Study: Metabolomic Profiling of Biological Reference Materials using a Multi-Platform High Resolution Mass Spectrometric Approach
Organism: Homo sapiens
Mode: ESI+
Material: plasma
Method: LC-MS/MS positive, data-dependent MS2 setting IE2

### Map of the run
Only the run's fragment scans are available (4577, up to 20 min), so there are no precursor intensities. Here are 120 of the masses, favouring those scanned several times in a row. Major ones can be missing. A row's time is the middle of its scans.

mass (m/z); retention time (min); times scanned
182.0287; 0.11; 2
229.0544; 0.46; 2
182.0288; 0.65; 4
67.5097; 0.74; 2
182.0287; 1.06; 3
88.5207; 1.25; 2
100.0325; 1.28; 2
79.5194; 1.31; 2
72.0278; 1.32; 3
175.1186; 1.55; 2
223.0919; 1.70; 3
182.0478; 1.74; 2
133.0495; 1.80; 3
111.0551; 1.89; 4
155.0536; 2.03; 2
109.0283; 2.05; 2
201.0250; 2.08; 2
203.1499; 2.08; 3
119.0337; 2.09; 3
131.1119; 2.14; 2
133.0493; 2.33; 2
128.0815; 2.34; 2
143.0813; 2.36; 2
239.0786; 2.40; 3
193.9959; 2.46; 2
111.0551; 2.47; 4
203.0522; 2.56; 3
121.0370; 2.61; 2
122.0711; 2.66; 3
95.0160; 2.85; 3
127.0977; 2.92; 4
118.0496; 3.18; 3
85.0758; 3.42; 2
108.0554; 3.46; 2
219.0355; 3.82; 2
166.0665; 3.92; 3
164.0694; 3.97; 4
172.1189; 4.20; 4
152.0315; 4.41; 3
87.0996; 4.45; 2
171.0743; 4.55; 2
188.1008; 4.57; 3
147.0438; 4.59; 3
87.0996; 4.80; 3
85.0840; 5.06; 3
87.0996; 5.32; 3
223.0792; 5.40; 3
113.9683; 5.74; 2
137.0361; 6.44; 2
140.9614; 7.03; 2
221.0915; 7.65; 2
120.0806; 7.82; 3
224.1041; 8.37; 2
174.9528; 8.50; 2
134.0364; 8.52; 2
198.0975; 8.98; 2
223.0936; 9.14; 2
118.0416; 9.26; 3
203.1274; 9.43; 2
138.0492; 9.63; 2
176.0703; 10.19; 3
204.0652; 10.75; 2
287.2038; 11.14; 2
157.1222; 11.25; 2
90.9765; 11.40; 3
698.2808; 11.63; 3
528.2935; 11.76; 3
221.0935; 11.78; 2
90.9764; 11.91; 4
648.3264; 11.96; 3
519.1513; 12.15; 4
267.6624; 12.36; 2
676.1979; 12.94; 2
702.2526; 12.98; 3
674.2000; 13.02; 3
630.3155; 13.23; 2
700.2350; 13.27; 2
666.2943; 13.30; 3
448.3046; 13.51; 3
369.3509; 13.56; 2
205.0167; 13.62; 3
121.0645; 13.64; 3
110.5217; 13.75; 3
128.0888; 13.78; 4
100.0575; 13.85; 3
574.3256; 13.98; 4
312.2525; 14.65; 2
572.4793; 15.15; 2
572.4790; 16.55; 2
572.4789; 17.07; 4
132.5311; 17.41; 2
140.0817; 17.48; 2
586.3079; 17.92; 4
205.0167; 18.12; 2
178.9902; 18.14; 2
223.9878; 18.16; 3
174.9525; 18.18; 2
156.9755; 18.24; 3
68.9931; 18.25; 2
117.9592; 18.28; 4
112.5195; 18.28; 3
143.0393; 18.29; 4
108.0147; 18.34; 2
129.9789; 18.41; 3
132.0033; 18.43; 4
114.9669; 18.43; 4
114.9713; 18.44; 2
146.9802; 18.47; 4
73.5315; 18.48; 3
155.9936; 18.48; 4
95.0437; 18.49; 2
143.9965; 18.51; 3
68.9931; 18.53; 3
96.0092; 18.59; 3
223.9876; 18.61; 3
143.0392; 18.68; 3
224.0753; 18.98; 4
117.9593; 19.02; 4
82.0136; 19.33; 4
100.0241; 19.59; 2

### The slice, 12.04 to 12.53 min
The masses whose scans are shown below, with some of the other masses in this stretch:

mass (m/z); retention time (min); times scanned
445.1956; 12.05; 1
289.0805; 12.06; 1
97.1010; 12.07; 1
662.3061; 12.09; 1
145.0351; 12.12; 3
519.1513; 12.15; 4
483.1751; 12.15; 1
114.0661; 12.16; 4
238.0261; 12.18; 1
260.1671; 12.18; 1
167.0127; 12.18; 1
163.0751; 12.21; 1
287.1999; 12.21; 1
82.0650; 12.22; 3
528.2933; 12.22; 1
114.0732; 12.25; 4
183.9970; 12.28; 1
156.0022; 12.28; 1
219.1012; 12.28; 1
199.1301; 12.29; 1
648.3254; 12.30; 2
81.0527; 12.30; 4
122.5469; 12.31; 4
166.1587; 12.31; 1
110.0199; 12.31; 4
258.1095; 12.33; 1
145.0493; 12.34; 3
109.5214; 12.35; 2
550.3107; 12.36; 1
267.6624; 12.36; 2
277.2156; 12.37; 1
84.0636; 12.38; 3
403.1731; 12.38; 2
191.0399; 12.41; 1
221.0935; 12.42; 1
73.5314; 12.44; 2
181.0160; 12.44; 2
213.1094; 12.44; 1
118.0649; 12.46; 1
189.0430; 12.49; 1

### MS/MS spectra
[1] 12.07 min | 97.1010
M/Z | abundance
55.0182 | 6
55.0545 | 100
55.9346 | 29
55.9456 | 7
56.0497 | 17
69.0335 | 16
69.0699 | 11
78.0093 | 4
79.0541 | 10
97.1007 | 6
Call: Composition C7H13+; not identified further. A better scan would help confirm this.
Annotated peaks:
  55.0545: C4H7+ (loss of C3H6)
  69.0699: C5H9+ (loss of C2H4)
  97.1007: precursor

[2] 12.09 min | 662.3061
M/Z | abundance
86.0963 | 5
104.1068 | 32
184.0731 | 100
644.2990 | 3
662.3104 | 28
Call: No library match. Tentative formulas, best first: C34H49NO10P+, score 0.85; C39H45NNaO7+, score 0.11. If C34H49NO10P+: assigned ions: 184.0731 C5H15NO4P+, 104.1068 C5H14NO+, 86.0963 C5H12N+.

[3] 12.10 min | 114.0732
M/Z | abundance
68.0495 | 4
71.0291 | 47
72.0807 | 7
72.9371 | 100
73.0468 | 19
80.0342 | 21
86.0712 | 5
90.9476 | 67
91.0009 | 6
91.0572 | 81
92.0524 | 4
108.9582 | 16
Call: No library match. Formula: undetermined.

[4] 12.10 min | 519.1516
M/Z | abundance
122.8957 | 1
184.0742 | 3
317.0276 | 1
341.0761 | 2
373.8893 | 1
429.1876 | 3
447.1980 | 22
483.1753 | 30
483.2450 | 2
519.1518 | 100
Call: Ion formula probably C26H28KN2O7+. Another ion of the same compound would help confirm this.

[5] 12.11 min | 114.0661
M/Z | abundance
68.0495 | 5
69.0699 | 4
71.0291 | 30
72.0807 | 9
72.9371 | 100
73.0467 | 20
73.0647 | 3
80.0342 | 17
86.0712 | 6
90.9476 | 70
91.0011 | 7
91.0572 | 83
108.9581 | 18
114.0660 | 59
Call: Ion formula probably C4H8N3O+. The call may need more than this one scan. Some main peaks are unassigned, so the spectrum may be mixed.

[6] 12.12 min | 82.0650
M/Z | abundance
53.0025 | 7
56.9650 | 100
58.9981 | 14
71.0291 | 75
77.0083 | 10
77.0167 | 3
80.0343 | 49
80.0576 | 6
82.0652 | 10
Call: Composition C5H8N+; not identified further. Another ion of the same compound would help confirm this. Some main peaks are unassigned, so the spectrum may be mixed.

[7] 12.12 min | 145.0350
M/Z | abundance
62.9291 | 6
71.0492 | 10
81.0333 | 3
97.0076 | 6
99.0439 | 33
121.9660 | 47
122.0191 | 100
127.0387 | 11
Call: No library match. Formula: undetermined. By mass alone: 99.0439 C5H7O2+.

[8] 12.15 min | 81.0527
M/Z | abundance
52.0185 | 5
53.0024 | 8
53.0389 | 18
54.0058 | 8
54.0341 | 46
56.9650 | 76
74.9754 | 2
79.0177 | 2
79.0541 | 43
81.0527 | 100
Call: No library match. Formula: undetermined.

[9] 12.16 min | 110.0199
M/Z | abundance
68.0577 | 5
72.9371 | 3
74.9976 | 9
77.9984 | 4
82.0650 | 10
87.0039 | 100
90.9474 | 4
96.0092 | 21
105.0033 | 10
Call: Likely inorganic or metal-containing ion.

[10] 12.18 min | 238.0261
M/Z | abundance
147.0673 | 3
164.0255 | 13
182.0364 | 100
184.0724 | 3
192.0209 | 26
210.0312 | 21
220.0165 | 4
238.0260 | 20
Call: Likely formula C11H8ClNO3 ([M+H]+, ion C11H9ClNO3+).
Annotated peaks:
  164.0255: C9H7ClN+ (loss of C2H2O3)
  182.0364: C9H9ClNO+ (loss of C2O2)
  192.0209: C10H7ClNO+ (loss of CH2O2)
  210.0312: C10H9ClNO2+ (loss of CO)
  220.0165: C11H7ClNO2+ (loss of H2O)
  238.0260: precursor

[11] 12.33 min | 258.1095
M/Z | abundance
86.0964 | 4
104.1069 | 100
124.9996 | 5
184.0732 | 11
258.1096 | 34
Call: Composition C8H21NO6P+; not identified further. Class: Glycerophospholipids.
Annotated peaks:
  86.0964: C5H12N+ (loss of C3H9O6P)
  104.1069: C5H14NO+ (loss of C3H7O5P)
  124.9996: C2H6O4P+ (loss of C6H15NO2)
  184.0732: C5H15NO4P+ (loss of C3H6O2)
  258.1096: precursor

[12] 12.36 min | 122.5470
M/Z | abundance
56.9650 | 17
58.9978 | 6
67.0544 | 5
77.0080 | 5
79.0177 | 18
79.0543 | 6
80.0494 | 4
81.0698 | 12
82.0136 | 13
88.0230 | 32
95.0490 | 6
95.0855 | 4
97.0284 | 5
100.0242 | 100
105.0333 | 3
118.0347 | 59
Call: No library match. Formula: undetermined.

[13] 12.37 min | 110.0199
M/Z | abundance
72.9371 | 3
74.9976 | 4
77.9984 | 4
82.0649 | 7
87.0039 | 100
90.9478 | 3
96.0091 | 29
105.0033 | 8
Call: Likely inorganic or metal-containing ion.

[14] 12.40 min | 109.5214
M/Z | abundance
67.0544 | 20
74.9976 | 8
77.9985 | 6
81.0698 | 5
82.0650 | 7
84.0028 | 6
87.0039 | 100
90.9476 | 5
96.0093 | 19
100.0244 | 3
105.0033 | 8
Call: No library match. Formula: undetermined.

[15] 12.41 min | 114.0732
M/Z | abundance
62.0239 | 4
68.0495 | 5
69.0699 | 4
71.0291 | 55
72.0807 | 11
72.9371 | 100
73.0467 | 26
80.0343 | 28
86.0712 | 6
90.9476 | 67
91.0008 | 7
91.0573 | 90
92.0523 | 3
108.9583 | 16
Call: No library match. Formula: undetermined.

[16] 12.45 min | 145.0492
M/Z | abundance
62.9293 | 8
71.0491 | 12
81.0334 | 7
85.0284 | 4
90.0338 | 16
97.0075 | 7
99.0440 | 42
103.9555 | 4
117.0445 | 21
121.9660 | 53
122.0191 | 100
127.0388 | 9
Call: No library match. Formula: undetermined. Losses from the precursor: CH2O2 to 99.0440, C2H2O3 to 71.0491. By mass alone: 127.0388 C6H7O3+, 117.0445 C7H5N2+, 99.0440 C5H7O2+, 90.0338 C6H4N+, 81.0334 C5H5O+, 71.0491 C4H7O+.

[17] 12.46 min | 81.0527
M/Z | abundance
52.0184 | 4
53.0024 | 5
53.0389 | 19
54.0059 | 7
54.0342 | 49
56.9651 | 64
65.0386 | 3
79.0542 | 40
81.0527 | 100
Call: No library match. Formula: undetermined.

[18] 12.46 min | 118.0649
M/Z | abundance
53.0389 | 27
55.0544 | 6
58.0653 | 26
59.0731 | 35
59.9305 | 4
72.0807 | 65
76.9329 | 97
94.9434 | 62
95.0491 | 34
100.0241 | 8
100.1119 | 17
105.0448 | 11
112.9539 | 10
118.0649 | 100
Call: Composition C8H8N+; not identified further.

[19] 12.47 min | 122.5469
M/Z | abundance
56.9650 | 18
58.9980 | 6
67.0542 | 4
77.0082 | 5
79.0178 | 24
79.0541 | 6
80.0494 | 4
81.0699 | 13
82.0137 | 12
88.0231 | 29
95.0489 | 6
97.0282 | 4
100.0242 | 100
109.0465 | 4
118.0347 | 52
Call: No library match. Formula: undetermined.

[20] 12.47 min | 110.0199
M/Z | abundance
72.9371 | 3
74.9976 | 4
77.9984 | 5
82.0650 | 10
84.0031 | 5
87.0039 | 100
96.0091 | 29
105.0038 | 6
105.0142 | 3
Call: Likely inorganic or metal-containing ion.

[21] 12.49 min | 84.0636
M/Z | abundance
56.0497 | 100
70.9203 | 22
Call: Likely formula C4H6N2 ([M+H]+, ion C4H7N2+). What was isolated is the M+1 isotope of that ion.

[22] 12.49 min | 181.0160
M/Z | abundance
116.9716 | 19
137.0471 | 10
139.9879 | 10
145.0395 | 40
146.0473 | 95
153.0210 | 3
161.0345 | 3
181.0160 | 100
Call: Ion formula probably C8H6ClN2O+.
Ranked candidates for C8H5ClN2O [M+H]+:
  8-chloro-8H-1,7-naphthyridin-4-one, O=C1C=CN=C2C1=CC=NC2Cl: 0.07
  6-chloro-6H-quinazolin-4-one, O=C1N=CN=C2C=CC(Cl)C=C12: 0.04
  other: 0.89
Annotated peaks:
  145.0395: C8H5N2O+ (loss of HCl)
  146.0473: C8H6N2O+•
  181.0160: precursor

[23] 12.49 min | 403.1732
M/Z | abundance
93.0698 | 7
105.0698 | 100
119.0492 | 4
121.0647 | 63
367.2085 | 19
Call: Likely formula C22H26O7 ([M+H]+, ion C22H27O7+).
Ranked candidates for C22H26O7 [M+H]+:
  Cc1ccc(C2OC3COC(c4ccc(CO)cc4)OC3C(C(O)CO)O2)cc1 (in silico): 0.15
  other: 0.85
Annotated peaks:
  93.0698: C7H9+
  105.0698: C8H9+
  121.0647: C8H9O+

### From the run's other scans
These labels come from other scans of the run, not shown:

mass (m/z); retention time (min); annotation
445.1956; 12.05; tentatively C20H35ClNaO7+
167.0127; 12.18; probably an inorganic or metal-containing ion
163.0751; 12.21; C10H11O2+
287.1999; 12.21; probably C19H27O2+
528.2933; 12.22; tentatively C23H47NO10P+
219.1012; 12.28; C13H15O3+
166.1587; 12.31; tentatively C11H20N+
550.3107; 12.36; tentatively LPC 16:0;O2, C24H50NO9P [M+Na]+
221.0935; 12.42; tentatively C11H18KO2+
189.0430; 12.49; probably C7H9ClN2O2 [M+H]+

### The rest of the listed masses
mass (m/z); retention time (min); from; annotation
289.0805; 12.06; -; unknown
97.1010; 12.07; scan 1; probably C7H13+
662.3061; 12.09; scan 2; unknown
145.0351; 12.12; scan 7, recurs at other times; unknown (perhaps background, or a peak's tail)
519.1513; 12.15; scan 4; tentatively C26H28KN2O7+
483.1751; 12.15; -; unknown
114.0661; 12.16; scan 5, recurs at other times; tentatively C4H8N3O+ (the spectrum may be mixed) (perhaps background, or a peak's tail)
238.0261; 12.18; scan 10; probably C11H8ClNO3 [M+H]+
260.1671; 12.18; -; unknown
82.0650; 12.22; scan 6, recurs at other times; probably C5H8N+ (the spectrum may be mixed) (perhaps background, or a peak's tail)
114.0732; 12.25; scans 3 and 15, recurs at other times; unknown (perhaps background, or a peak's tail)
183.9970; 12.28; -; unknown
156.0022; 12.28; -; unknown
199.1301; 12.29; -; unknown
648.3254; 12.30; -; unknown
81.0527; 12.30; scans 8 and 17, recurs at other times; unknown (perhaps background, or a peak's tail)
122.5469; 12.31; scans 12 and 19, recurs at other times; unknown (perhaps background, or a peak's tail)
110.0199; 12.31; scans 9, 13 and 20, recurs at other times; probably an inorganic or metal-containing ion (perhaps background, or a peak's tail)
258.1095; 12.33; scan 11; C8H21NO6P+
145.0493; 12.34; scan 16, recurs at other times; unknown (perhaps background, or a peak's tail)
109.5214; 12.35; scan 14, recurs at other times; unknown (perhaps background, or a peak's tail)
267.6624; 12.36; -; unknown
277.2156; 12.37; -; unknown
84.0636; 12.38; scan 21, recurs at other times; perhaps an isotope peak of C4H7N2+ (perhaps background, or a peak's tail)
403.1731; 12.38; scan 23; probably C22H26O7 [M+H]+
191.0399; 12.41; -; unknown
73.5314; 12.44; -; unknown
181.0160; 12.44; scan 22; tentatively C8H6ClN2O+
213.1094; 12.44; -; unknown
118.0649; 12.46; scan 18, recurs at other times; probably C8H8N+ (perhaps background, or a peak's tail)